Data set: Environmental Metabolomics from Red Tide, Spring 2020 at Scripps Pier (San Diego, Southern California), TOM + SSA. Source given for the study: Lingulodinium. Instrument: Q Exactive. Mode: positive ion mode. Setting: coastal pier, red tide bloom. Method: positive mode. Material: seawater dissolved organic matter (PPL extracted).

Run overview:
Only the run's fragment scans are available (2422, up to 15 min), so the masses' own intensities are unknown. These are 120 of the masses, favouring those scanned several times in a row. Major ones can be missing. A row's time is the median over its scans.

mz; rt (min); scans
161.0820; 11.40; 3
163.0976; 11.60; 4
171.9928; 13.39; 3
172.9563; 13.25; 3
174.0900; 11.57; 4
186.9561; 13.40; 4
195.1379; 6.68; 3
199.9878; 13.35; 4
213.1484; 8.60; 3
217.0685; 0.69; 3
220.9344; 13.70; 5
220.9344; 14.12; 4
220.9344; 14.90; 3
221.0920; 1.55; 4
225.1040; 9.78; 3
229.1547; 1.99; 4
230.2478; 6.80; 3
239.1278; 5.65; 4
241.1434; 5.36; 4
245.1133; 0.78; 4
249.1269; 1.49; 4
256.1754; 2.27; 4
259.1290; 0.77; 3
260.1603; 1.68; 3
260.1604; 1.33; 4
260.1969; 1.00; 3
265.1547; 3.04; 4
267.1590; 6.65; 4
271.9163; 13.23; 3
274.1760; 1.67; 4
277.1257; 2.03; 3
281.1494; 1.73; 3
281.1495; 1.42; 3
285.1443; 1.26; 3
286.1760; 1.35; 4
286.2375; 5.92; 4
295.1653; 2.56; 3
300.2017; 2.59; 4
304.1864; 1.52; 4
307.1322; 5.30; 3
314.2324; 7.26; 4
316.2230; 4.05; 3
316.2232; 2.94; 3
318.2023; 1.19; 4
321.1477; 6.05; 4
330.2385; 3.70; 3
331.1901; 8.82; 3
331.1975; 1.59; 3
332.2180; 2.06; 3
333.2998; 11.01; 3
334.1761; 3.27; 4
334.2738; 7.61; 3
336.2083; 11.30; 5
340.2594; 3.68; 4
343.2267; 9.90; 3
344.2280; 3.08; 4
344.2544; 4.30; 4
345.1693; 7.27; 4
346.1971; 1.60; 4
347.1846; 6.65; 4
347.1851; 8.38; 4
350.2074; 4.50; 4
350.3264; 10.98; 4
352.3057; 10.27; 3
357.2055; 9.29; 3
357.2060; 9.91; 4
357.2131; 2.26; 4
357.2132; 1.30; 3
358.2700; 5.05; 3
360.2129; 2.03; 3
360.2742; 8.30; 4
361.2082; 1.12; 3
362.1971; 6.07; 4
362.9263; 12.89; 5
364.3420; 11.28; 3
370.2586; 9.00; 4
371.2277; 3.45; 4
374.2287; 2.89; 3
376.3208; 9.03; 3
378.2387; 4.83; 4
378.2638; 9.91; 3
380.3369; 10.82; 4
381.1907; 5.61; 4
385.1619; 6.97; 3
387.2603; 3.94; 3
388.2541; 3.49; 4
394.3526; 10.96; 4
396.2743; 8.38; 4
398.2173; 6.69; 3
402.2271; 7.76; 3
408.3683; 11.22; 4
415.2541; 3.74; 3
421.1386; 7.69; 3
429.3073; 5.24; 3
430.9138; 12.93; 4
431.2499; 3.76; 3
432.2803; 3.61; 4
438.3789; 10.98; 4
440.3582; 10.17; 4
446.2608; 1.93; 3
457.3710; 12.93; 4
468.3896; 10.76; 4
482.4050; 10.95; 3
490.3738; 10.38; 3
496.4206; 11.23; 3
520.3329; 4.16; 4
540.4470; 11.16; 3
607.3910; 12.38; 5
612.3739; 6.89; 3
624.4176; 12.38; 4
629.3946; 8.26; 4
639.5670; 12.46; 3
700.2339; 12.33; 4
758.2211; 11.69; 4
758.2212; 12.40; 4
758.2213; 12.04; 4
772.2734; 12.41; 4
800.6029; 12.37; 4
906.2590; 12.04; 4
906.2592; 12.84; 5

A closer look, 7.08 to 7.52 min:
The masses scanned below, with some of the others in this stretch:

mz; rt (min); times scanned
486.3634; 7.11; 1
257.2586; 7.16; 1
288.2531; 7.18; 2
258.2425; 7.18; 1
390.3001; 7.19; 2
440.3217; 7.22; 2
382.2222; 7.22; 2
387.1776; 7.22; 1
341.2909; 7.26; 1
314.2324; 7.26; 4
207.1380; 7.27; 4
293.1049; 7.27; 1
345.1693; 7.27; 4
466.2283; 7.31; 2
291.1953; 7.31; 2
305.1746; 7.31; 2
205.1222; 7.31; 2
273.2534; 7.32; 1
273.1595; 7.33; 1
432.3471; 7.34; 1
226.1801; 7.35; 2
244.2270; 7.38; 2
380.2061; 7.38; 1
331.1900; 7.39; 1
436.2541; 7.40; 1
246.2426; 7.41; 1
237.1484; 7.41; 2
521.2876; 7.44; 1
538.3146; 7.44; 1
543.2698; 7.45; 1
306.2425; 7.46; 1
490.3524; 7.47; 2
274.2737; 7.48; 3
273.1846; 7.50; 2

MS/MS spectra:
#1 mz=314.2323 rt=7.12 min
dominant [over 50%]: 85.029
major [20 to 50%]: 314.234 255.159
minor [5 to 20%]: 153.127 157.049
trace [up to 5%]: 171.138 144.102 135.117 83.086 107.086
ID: acylcarnitine; CAR 10:1; C17H31NO4; [M+H]+. The chain is known only by its carbons and double bonds.
Annotated peaks: 85.029: C4H5O2+ | 153.127: C10H17O+ loss of C7H15NO3 | 157.049: C7H9O4+ loss of C10H23N | 255.159: C14H23O4+ loss of C3H9N | 314.234: C17H32NO4+ (precursor)

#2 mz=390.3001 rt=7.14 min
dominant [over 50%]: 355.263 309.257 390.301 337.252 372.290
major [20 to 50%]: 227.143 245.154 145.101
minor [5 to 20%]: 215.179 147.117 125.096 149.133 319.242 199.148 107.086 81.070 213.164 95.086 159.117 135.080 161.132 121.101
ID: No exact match. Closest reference: 12-Ketolithocholic acid, CC(CCC(=O)O)C1CCC2C3CCC4CC(O)CCC4(C)C3CC(=O)C12C ([M+H]+ 391.2843), shifted by -0.9840 (+HN -O). (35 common, 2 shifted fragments) Likely C24H39NO3, observed as [M+H]+. Reads as O replaced by NH (such as acid to amide). The scaffold is a hypothesis.
Annotated peaks: 81.070: C6H9+ | 95.086: C7H11+ | 107.086: C8H11+ | 121.101: C9H13+ | 145.101: C11H13+ | 147.117: C11H15+ | 149.133: C11H17+ | 159.117: C12H15+ | 161.132: C12H17+ | 199.148: C15H19+ loss of C9H21NO3 | 213.164: C16H21+ loss of C8H19NO3 | 215.179: C16H23+ loss of C8H17NO3 | 245.154: C16H21O2+ loss of C8H19NO | 309.257: C23H33+ | 319.242: C24H31+ | 337.252: C24H33O+ loss of 2 H2O + NH3 | 355.263: C24H35O2+ loss of H2O + NH3 | 372.290: C24H38NO2+ loss of H2O | 390.301: C24H40NO3+ (precursor)

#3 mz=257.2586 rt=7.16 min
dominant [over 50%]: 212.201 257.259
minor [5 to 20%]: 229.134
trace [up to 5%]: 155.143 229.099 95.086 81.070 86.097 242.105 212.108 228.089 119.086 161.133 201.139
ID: Likely N-[3-(dimethylamino)propyl]decanamide, CCCCCCCCCC(=O)NCCCN(C)C (C15H32N2O, [M+H]+). (p = 0.77). Class: Fatty Acyls.
Annotated peaks: 212.201: C13H26NO+ loss of C2H7N | 257.259: C15H33N2O+ (precursor)
Structure candidates for C15H32N2O [M+H]+, most likely first: N-[3-(dimethylamino)propyl]decanamide, CCCCCCCCCC(=O)NCCCN(C)C 0.77 | something else 0.23

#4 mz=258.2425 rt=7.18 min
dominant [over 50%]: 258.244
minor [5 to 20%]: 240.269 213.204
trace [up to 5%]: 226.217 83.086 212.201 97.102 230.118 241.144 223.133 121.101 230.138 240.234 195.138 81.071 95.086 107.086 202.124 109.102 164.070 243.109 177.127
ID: C15H32NO2+; most likely C15H31NO2 as [M+H]+. No structure assigned.

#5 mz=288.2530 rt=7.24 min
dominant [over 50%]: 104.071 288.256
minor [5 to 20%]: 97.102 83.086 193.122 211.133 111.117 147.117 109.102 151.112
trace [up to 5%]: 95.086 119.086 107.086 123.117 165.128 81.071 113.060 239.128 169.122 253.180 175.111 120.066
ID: Candidate ion formulas, none certain: C16H34NO3+ 0.70. The first would be C16H33NO3 as [M+H]+. Under C16H34NO3+: assigned product ions: 151.112 C10H15O+, 147.117 C11H15+, 111.117 C8H15+, 109.102 C8H13+, 104.071 C4H10NO2+, 97.102 C7H13+, 95.086 C7H11+, 83.086 C6H11+.

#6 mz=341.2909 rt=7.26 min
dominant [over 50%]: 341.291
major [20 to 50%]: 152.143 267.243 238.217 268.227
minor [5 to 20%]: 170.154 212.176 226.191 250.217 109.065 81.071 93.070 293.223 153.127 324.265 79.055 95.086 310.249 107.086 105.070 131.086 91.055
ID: Ion formula C18H37N4O2+; adduct and structure open. (p = 0.93).
Annotated peaks: 79.055: C6H7+ | 81.071: C6H9+ | 91.055: C7H7+ | 93.070: C7H9+ | 95.086: C7H11+ | 105.070: C8H9+ | 107.086: C8H11+ | 109.065: C7H9O+ | 131.086: C10H11+ | 152.143: C10H18N+ loss of C8H19N3O2 | 153.127: C10H17O+ loss of C8H20N4O | 170.154: C10H20NO+ loss of C8H17N3O | 212.176: C11H22N3O+ loss of C7H15NO | 226.191: C12H24N3O+ loss of C6H13NO | 238.217: C15H28NO+ loss of C3H9N3O | 250.217: C16H28NO+ loss of C2H9N3O | 267.243: C16H31N2O+ loss of C2H6N2O | 268.227: C16H30NO2+ loss of C2H7N3 | 310.249: C17H32N3O2+ loss of CH5N | 324.265: C18H34N3O2+ loss of NH3 | 341.291: C18H37N4O2+ (precursor)

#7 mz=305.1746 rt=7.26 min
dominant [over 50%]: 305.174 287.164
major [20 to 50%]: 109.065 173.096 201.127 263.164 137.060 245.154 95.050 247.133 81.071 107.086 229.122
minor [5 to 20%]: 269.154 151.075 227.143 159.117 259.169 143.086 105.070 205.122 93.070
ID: Level 3: related to the [M+H-2H2O]+ ion of Dihydroartemisinin, CC1CCC2C(C)C(O)OC3OC4(C)CCC1C32OO4, with +C3H4O (+56.0262 Da). (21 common, 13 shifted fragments) Ion formula C18H25O4+. Treat the relationship as a lead only.
Annotated peaks: 81.071: C6H9+ | 93.070: C7H9+ | 95.050: C6H7O+ | 105.070: C8H9+ | 107.086: C8H11+ loss of C10H14O4 | 109.065: C7H9O+ loss of C11H16O3 | 137.060: C8H9O2+ loss of C10H16O2 | 143.086: C11H11+ loss of C7H14O4 | 151.075: C9H11O2+ loss of C9H14O2 | 173.096: C12H13O+ loss of C6H12O3 | 201.127: C14H17O+ loss of C4H8O3 | 205.122: C13H17O2+ loss of C5H8O2 | 227.143: C16H19O+ loss of C2H6O3 | 229.122: C15H17O2+ loss of C3H8O2 | 245.154: C16H21O2+ loss of C2H4O2 | 247.133: C15H19O3+ loss of C3H6O | 259.169: C17H23O2+ loss of CH2O2 | 269.154: C18H21O2+ loss of 2 H2O | 287.164: C18H23O3+ loss of H2O | 305.174: C18H25O4+ (precursor)

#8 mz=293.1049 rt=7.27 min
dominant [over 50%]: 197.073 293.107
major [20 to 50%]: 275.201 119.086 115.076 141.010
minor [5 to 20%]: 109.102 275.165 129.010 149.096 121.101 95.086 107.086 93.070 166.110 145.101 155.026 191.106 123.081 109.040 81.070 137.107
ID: Climbazole, CC(C)(C)C(=O)C(Oc1ccc(Cl)cc1)n1ccnc1 or a close isomer (C15H17ClN2O2, [M+H]+). (p = 0.98).
Annotated peaks: 81.070: C6H9+ | 93.070: C7H9+ | 95.086: C7H11+ loss of C8H7ClN2O2 | 107.086: C8H11+ loss of C7H7ClN2O2 | 109.040: C5H5N2O+ loss of C10H13ClO | 109.102: C8H13+ loss of C7H5ClN2O2 | 115.076: C6H11O2+ loss of C9H7ClN2 | 119.086: C9H11+ loss of C6H7ClN2O2 | 121.101: C9H13+ loss of C6H5ClN2O2 | 123.081: C8H11O+ loss of C7H7ClN2O | 129.010: C6H6ClO+ loss of C9H12N2O | 137.107: C8H13N2+ loss of C7H5ClO2 | 141.010: C7H6ClO+ loss of C8H12N2O | 145.101: C11H13+ loss of C4H5ClN2O2 | 149.096: C10H13O+ loss of C5H5ClN2O | 155.026: C8H8ClO+ loss of C7H10N2O | 191.106: C12H15O2+ loss of C3H3ClN2 | 197.073: C11H14ClO+ loss of C4H4N2O | 293.107: C15H18ClN2O2+ (precursor)
Structure candidates for C15H17ClN2O2 [M+H]+, most likely first: Climbazole, CC(C)(C)C(=O)C(Oc1ccc(Cl)cc1)n1ccnc1 0.49 | something else 0.51

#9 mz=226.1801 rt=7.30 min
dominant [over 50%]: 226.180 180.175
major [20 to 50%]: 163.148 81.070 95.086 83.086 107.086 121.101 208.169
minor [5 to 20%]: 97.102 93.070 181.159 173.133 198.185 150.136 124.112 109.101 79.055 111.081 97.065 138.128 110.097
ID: Level 3: related to the [M+H-H2O]+ ion of Brassylic acid, O=C(O)CCCCCCCCCCCC(=O)O, with +HN -O (-0.9840 Da). 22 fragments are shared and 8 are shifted. That gives C13H24NO2+. Most simply O replaced by NH (such as acid to amide), position undetermined. The link is tentative.
Annotated peaks: 79.055: C6H7+ loss of C7H17NO2 | 81.070: C6H9+ loss of C7H15NO2 | 83.086: C6H11+ loss of C7H13NO2 | 93.070: C7H9+ loss of C6H15NO2 | 95.086: C7H11+ loss of C6H13NO2 | 97.065: C6H9O+ loss of C7H15NO | 97.102: C7H13+ loss of C6H11NO2 | 107.086: C8H11+ loss of C5H13NO2 | 109.101: C8H13+ loss of C5H11NO2 | 110.097: C7H12N+ loss of C6H12O2 | 111.081: C7H11O+ loss of C6H13NO | 121.101: C9H13+ loss of C4H11NO2 | 124.112: C8H14N+ loss of C5H10O2 | 138.128: C9H16N+ loss of C4H8O2 | 163.148: C12H19+ loss of CH5NO2 | 173.133: C13H17+ loss of 2 H2O + NH3 | 180.175: C12H22N+ loss of CH2O2 | 181.159: C12H21O+ loss of CH3NO | 208.169: C13H22NO+ loss of H2O | 226.180: C13H24NO2+ (precursor)

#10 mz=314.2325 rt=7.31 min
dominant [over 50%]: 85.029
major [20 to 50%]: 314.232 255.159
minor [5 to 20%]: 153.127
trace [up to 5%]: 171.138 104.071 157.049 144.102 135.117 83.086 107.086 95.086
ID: CAR 10:1, C17H31NO4, [M+H]+; acylcarnitine by its class-specific fragments.
Annotated peaks: 85.029: C4H5O2+ | 153.127: C10H17O+ loss of C7H15NO3 | 171.138: C10H19O2+ loss of C7H13NO2 | 255.159: C14H23O4+ loss of C3H9N | 314.232: C17H32NO4+ (precursor)

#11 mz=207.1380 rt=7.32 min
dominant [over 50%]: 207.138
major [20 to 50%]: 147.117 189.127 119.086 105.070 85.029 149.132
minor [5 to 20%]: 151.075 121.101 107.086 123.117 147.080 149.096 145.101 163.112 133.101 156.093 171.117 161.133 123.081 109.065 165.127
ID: C13H19O2+; most likely C13H18O2 as [M+H]+. No structure assigned. (p = 0.77).
Annotated peaks: 85.029: C4H5O2+ loss of C9H14 | 105.070: C8H9+ loss of C5H10O2 | 107.086: C8H11+ loss of C5H8O2 | 109.065: C7H9O+ loss of C6H10O | 119.086: C9H11+ loss of C4H8O2 | 121.101: C9H13+ loss of C4H6O2 | 123.081: C8H11O+ loss of C5H8O | 123.117: C9H15+ loss of C4H4O2 | 133.101: C10H13+ loss of C3H6O2 | 145.101: C11H13+ loss of C2H6O2 | 147.080: C10H11O+ loss of C3H8O | 147.117: C11H15+ loss of C2H4O2 | 149.096: C10H13O+ loss of C3H6O | 149.132: C11H17+ loss of C2H2O2 | 151.075: C9H11O2+ loss of C4H8 | 156.093: C12H12+• | 161.133: C12H17+ loss of CH2O2 | 163.112: C11H15O+ loss of C2H4O | 165.127: C11H17O+ loss of C2H2O | 171.117: C13H15+ loss of 2 H2O | 189.127: C13H17O+ loss of H2O | 207.138: C13H19O2+ (precursor)
Structure candidates for C13H18O2 [M+H]+, most likely first: CC1=CCC2(O1)C(C)=CC(=O)CC2(C)C 0.03 | 4-Oxo-b-ionone, CC(=O)C=CC1=C(C)C(=O)CCC1(C)C 0.03 | 3,5,5-trimethyl-4-[(E)-3-oxobut-1-enyl]cyclohex-2-en-1-one, CC(=O)C=CC1C(C)=CC(=O)CC1(C)C 0.03 | C=C1C=CCC(C)(C)C1(O)C=CC(C)=O 0.03 | something else 0.88

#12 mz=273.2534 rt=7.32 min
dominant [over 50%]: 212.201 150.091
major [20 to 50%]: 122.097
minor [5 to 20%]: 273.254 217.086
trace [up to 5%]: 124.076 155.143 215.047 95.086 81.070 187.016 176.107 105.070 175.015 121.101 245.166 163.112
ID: Candidate ion formulas, none certain: C15H33N2O2+ 0.86. The first would be C15H32N2O2 as [M+H]+. Under C15H33N2O2+: fragment formulas: 212.201 C13H26NO+, 122.097 C8H12N+.

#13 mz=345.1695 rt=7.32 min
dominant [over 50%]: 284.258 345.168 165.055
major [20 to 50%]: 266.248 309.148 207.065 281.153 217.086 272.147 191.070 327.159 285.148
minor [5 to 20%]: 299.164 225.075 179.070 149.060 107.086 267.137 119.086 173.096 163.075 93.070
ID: Precursor loses H2O to 327.159, 2 H2O to 309.148, C2H4O2 to 285.148, CH2O2 + H2O to 281.153. Small ions: 119.086 C9H11+, 107.086 C8H11+, 93.070 C7H9+.

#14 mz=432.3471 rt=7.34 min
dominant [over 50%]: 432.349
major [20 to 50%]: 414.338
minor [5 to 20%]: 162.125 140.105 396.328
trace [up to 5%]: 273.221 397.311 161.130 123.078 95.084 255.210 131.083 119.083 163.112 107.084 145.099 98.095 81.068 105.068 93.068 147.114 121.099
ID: C27H46NO3+; most likely C27H45NO3 as [M+H]+. No structure assigned. (p = 0.96). Class: Steroids and steroid derivatives.
Annotated peaks: 273.221: C19H29O+ loss of C8H17NO2 | 397.311: C27H41O2+ loss of H2O + NH3 | 414.338: C27H44NO2+ loss of H2O | 432.349: C27H46NO3+ (precursor)

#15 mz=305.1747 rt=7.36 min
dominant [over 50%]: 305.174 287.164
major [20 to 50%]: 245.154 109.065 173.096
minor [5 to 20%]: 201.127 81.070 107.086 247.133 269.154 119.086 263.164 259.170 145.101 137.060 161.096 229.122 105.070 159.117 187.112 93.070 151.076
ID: Ion formula C18H25O4+; adduct and structure open. (p = 1.00).
Annotated peaks: 81.070: C6H9+ | 93.070: C7H9+ | 105.070: C8H9+ | 107.086: C8H11+ loss of C10H14O4 | 109.065: C7H9O+ loss of C11H16O3 | 119.086: C9H11+ loss of C9H14O4 | 137.060: C8H9O2+ loss of C10H16O2 | 145.101: C11H13+ loss of C7H12O4 | 151.076: C9H11O2+ loss of C9H14O2 | 159.117: C12H15+ loss of C6H10O4 | 161.096: C11H13O+ loss of C7H12O3 | 173.096: C12H13O+ loss of C6H12O3 | 187.112: C13H15O+ loss of C5H10O3 | 201.127: C14H17O+ loss of C4H8O3 | 229.122: C15H17O2+ loss of C3H8O2 | 245.154: C16H21O2+ loss of C2H4O2 | 247.133: C15H19O3+ loss of C3H6O | 259.170: C17H23O2+ loss of CH2O2 | 263.164: C16H23O3+ loss of C2H2O | 269.154: C18H21O2+ loss of 2 H2O | 287.164: C18H23O3+ loss of H2O | 305.174: C18H25O4+ (precursor)

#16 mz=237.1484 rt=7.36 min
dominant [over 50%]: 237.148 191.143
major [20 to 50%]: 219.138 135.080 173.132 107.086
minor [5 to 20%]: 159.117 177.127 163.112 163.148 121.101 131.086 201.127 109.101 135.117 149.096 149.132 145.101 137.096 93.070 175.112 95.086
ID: Level 3: related to the [M+H]+ ion of Terrecyclic Acid, C=C1C(=O)CC2C3CCC(C(=O)O)C12CC3(C)C, with -C (-12.0000 Da). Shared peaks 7, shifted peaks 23. Formula C14H20O3, [M+H]+. Treat the relationship as a lead only.
Annotated peaks: 93.070: C7H9+ loss of C7H12O3 | 95.086: C7H11+ loss of C7H10O3 | 107.086: C8H11+ loss of C6H10O3 | 109.101: C8H13+ loss of C6H8O3 | 121.101: C9H13+ loss of C5H8O3 | 131.086: C10H11+ loss of C4H10O3 | 135.080: C9H11O+ loss of C5H10O2 | 135.117: C10H15+ loss of C4H6O3 | 145.101: C11H13+ loss of C3H8O3 | 149.096: C10H13O+ loss of C4H8O2 | 149.132: C11H17+ loss of C3H4O3 | 159.117: C12H15+ loss of C2H6O3 | 163.112: C11H15O+ loss of C3H6O2 | 163.148: C12H19+ loss of C2H2O3 | 173.132: C13H17+ loss of CH2O2 + H2O | 175.112: C12H15O+ loss of C2H6O2 | 177.127: C12H17O+ loss of C2H4O2 | 191.143: C13H19O+ loss of CH2O2 | 201.127: C14H17O+ loss of 2 H2O | 219.138: C14H19O2+ loss of H2O | 237.148: C14H21O3+ (precursor)

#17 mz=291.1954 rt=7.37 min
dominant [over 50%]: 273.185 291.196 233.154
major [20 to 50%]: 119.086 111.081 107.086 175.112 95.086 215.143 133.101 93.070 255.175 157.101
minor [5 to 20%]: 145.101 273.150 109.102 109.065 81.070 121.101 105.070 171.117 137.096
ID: C18H27O3+; most likely C18H26O3 as [M+H]+. No structure assigned. (p = 0.79).
Annotated peaks: 81.070: C6H9+ | 93.070: C7H9+ loss of C11H18O3 | 95.086: C7H11+ loss of C11H16O3 | 105.070: C8H9+ loss of C10H18O3 | 107.086: C8H11+ loss of C10H16O3 | 109.065: C7H9O+ loss of C11H18O2 | 109.102: C8H13+ loss of C10H14O3 | 111.081: C7H11O+ loss of C11H16O2 | 119.086: C9H11+ loss of C9H16O3 | 121.101: C9H13+ loss of C9H14O3 | 133.101: C10H13+ loss of C8H14O3 | 137.096: C9H13O+ loss of C9H14O2 | 145.101: C11H13+ loss of C7H14O3 | 157.101: C12H13+ loss of C6H14O3 | 171.117: C13H15+ loss of C5H12O3 | 175.112: C12H15O+ loss of C6H12O2 | 215.143: C15H19O+ loss of C3H8O2 | 233.154: C15H21O2+ loss of C3H6O | 255.175: C18H23O+ loss of 2 H2O | 273.185: C18H25O2+ loss of H2O | 291.196: C18H27O3+ (precursor)

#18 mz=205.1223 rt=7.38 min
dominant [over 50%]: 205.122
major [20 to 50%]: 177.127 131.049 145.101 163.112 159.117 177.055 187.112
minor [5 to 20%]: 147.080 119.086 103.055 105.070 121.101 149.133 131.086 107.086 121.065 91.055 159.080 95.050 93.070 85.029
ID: Ion formula C13H17O2+; adduct and structure open. (p = 1.00).
Annotated peaks: 85.029: C4H5O2+ loss of C9H12 | 91.055: C7H7+ loss of C6H10O2 | 93.070: C7H9+ loss of C6H8O2 | 95.050: C6H7O+ loss of C7H10O | 103.055: C8H7+ loss of C5H10O2 | 105.070: C8H9+ loss of C5H8O2 | 107.086: C8H11+ loss of C5H6O2 | 119.086: C9H11+ loss of C4H6O2 | 121.065: C8H9O+ loss of C5H8O | 121.101: C9H13+ loss of C4H4O2 | 131.049: C9H7O+ loss of C4H10O | 131.086: C10H11+ loss of C3H6O2 | 145.101: C11H13+ loss of C2H4O2 | 147.080: C10H11O+ loss of C3H6O | 149.133: C11H17+ loss of C2O2 | 159.080: C11H11O+ loss of C2H6O | 159.117: C12H15+ loss of CH2O2 | 163.112: C11H15O+ loss of C2H2O | 177.127: C12H17O+ loss of CO | 187.112: C13H15O+ loss of H2O | 205.122: C13H17O2+ (precursor)

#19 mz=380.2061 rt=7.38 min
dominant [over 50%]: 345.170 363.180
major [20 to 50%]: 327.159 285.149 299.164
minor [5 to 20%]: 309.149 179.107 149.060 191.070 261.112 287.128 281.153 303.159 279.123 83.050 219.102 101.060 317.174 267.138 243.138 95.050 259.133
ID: C20H30NO6+; most likely C20H26O6 as [M+NH4]+. No structure assigned. (p = 0.98).
Annotated peaks: 83.050: C5H7O+ | 95.050: C6H7O+ | 101.060: C5H9O2+ | 149.060: C9H9O2+ | 179.107: C11H15O2+ | 191.070: C11H11O3+ loss of C9H19NO3 | 219.102: C13H15O3+ loss of C7H15NO3 | 243.138: C16H19O2+ loss of C4H11NO4 | 259.133: C16H19O3+ loss of C4H11NO3 | 261.112: C15H17O4+ loss of C5H13NO2 | 267.138: C18H19O2+ | 279.123: C15H19O5+ loss of C5H11NO | 281.153: C19H21O2+ | 285.149: C18H21O3+ | 287.128: C17H19O4+ | 299.164: C19H23O3+ | 303.159: C18H23O4+ loss of C2H7NO2 | 309.149: C20H21O3+ | 327.159: C20H23O4+ loss of 2 H2O + NH3 | 345.170: C20H25O5+ loss of H2O + NH3 | 363.180: C20H27O6+ loss of NH3

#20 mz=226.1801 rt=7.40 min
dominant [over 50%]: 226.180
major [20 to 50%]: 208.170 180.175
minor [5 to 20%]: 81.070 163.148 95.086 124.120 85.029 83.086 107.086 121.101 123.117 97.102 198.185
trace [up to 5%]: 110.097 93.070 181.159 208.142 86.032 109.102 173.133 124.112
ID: Ion formula C13H24NO2+; adduct and structure open. (p = 0.99).
Annotated peaks: 81.070: C6H9+ loss of C7H15NO2 | 83.086: C6H11+ loss of C7H13NO2 | 85.029: C4H5O2+ loss of C9H19N | 93.070: C7H9+ loss of C6H15NO2 | 95.086: C7H11+ loss of C6H13NO2 | 97.102: C7H13+ loss of C6H11NO2 | 107.086: C8H11+ loss of C5H13NO2 | 109.102: C8H13+ loss of C5H11NO2 | 110.097: C7H12N+ loss of C6H12O2 | 121.101: C9H13+ loss of C4H11NO2 | 123.117: C9H15+ loss of C4H9NO2 | 124.112: C8H14N+ loss of C5H10O2 | 163.148: C12H19+ loss of CH5NO2 | 173.133: C13H17+ loss of 2 H2O + NH3 | 180.175: C12H22N+ loss of CH2O2 | 181.159: C12H21O+ loss of CH3NO | 198.185: C12H24NO+ loss of CO | 208.170: C13H22NO+ loss of H2O | 226.180: C13H24NO2+ (precursor)

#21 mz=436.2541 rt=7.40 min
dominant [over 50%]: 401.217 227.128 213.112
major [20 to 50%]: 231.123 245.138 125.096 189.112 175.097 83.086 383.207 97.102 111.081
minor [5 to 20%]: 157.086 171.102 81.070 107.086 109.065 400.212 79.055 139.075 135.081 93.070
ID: Tentative composition C20H38NO9+.
Annotated peaks: 79.055: C6H7+ | 81.070: C6H9+ | 83.086: C6H11+ | 93.070: C7H9+ | 97.102: C7H13+ | 107.086: C8H11+ | 109.065: C7H9O+ | 111.081: C7H11O+ | 125.096: C8H13O+ | 135.081: C9H11O+ | 139.075: C8H11O2+ | 157.086: C8H13O3+ | 171.102: C9H15O3+ | 175.097: C8H15O4+ | 189.112: C9H17O4+ | 213.112: C11H17O4+ | 227.128: C12H19O4+ | 231.123: C11H19O5+ | 245.138: C12H21O5+ loss of C8H17NO4 | 383.207: C20H31O7+ loss of 2 H2O + NH3 | 401.217: C20H33O8+ loss of H2O + NH3

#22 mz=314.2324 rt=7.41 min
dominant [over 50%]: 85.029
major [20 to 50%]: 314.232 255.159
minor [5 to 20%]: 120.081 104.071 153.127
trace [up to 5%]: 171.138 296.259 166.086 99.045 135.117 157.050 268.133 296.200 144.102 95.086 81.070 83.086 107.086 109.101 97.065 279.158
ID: Fragments are those of a acylcarnitine. Mass fits CAR 10:1, C17H31NO4, as [M+H]+.
Annotated peaks: 85.029: C4H5O2+ | 104.071: C4H10NO2+ | 120.081: C8H10N+ | 153.127: C10H17O+ loss of C7H15NO3 | 171.138: C10H19O2+ loss of C7H13NO2 | 255.159: C14H23O4+ loss of C3H9N | 314.232: C17H32NO4+ (precursor)

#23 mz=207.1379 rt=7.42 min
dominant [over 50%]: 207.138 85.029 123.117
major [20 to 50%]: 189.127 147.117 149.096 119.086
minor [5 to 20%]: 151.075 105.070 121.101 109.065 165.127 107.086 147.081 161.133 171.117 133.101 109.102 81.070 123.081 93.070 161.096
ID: Ion formula C13H19O2+; adduct and structure open. (p = 1.00).
Annotated peaks: 81.070: C6H9+ loss of C7H10O2 | 85.029: C4H5O2+ loss of C9H14 | 93.070: C7H9+ loss of C6H10O2 | 105.070: C8H9+ loss of C5H10O2 | 107.086: C8H11+ loss of C5H8O2 | 109.065: C7H9O+ loss of C6H10O | 109.102: C8H13+ loss of C5H6O2 | 119.086: C9H11+ loss of C4H8O2 | 121.101: C9H13+ loss of C4H6O2 | 123.081: C8H11O+ loss of C5H8O | 123.117: C9H15+ loss of C4H4O2 | 133.101: C10H13+ loss of C3H6O2 | 147.081: C10H11O+ loss of C3H8O | 147.117: C11H15+ loss of C2H4O2 | 149.096: C10H13O+ loss of C3H6O | 151.075: C9H11O2+ loss of C4H8 | 161.096: C11H13O+ loss of C2H6O | 161.133: C12H17+ loss of CH2O2 | 165.127: C11H17O+ loss of C2H2O | 171.117: C13H15+ loss of 2 H2O | 189.127: C13H17O+ loss of H2O | 207.138: C13H19O2+ (precursor)

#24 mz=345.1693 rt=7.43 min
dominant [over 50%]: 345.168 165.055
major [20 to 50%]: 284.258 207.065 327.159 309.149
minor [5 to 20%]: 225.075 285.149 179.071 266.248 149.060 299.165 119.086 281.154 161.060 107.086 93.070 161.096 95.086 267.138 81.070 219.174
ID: Precursor loses H2O to 327.159, 2 H2O to 309.149, CH2O2 to 299.165, C2H4O2 to 285.149. Small ions: 119.086 C9H11+, 107.086 C8H11+, 95.086 C7H11+, 93.070 C7H9+, 81.070 C6H9+.

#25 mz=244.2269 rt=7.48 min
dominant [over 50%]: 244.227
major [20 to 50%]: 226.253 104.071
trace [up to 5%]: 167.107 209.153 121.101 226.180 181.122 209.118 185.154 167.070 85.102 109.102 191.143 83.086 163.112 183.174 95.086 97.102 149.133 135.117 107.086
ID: C14H30NO2+; most likely C14H29NO2 as [M+H]+. No structure assigned.

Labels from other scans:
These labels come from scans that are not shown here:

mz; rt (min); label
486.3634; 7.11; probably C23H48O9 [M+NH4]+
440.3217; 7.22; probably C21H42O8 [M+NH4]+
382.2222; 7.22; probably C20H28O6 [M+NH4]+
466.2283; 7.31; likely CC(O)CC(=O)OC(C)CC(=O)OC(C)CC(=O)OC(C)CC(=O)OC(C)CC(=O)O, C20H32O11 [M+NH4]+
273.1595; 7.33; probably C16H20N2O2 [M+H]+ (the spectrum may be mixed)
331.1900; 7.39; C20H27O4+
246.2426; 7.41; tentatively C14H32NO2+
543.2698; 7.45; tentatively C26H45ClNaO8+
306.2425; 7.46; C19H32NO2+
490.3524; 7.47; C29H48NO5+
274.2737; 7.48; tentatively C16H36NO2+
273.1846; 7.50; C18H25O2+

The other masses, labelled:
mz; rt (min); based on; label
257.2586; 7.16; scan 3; likely N-[3-(dimethylamino)propyl]decanamide, C15H32N2O [M+H]+, usually a lab contaminant
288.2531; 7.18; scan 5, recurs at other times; no label (perhaps background, or a peak's tail)
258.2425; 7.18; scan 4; probably C15H31NO2 [M+H]+
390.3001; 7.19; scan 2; probably C24H39NO3 [M+H]+
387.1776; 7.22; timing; probably [M+Na]+ of the molecule that gives 382.2222 (C20H28O6)
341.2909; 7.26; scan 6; C18H37N4O2+
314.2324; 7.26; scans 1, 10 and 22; CAR 10:1, C17H31NO4 [M+H]+
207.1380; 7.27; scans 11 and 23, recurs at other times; probably C13H18O2 [M+H]+ (perhaps background, or a peak's tail)
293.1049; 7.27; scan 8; Climbazole or an isomer, C15H17ClN2O2 [M+H]+
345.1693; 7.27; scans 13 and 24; no label
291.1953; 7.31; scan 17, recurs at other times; probably C18H26O3 [M+H]+ (perhaps background, or a peak's tail)
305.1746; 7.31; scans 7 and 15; C18H25O4+
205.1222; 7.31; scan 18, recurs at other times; C13H17O2+ (perhaps background, or a peak's tail)
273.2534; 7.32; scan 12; no label
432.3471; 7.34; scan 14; probably C27H45NO3 [M+H]+
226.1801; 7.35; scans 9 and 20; C13H24NO2+
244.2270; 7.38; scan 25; probably C14H29NO2 [M+H]+
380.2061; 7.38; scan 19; probably C20H26O6 [M+NH4]+
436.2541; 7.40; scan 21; tentatively C20H38NO9+
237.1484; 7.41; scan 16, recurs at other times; probably C14H20O3 [M+H]+ (perhaps background, or a peak's tail)
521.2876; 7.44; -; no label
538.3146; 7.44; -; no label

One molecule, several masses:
- At 7.22 min, 2 masses probably come from one molecule, C20H28O6: 382.2222 [M+NH4]+ and 387.1776 [M+Na]+.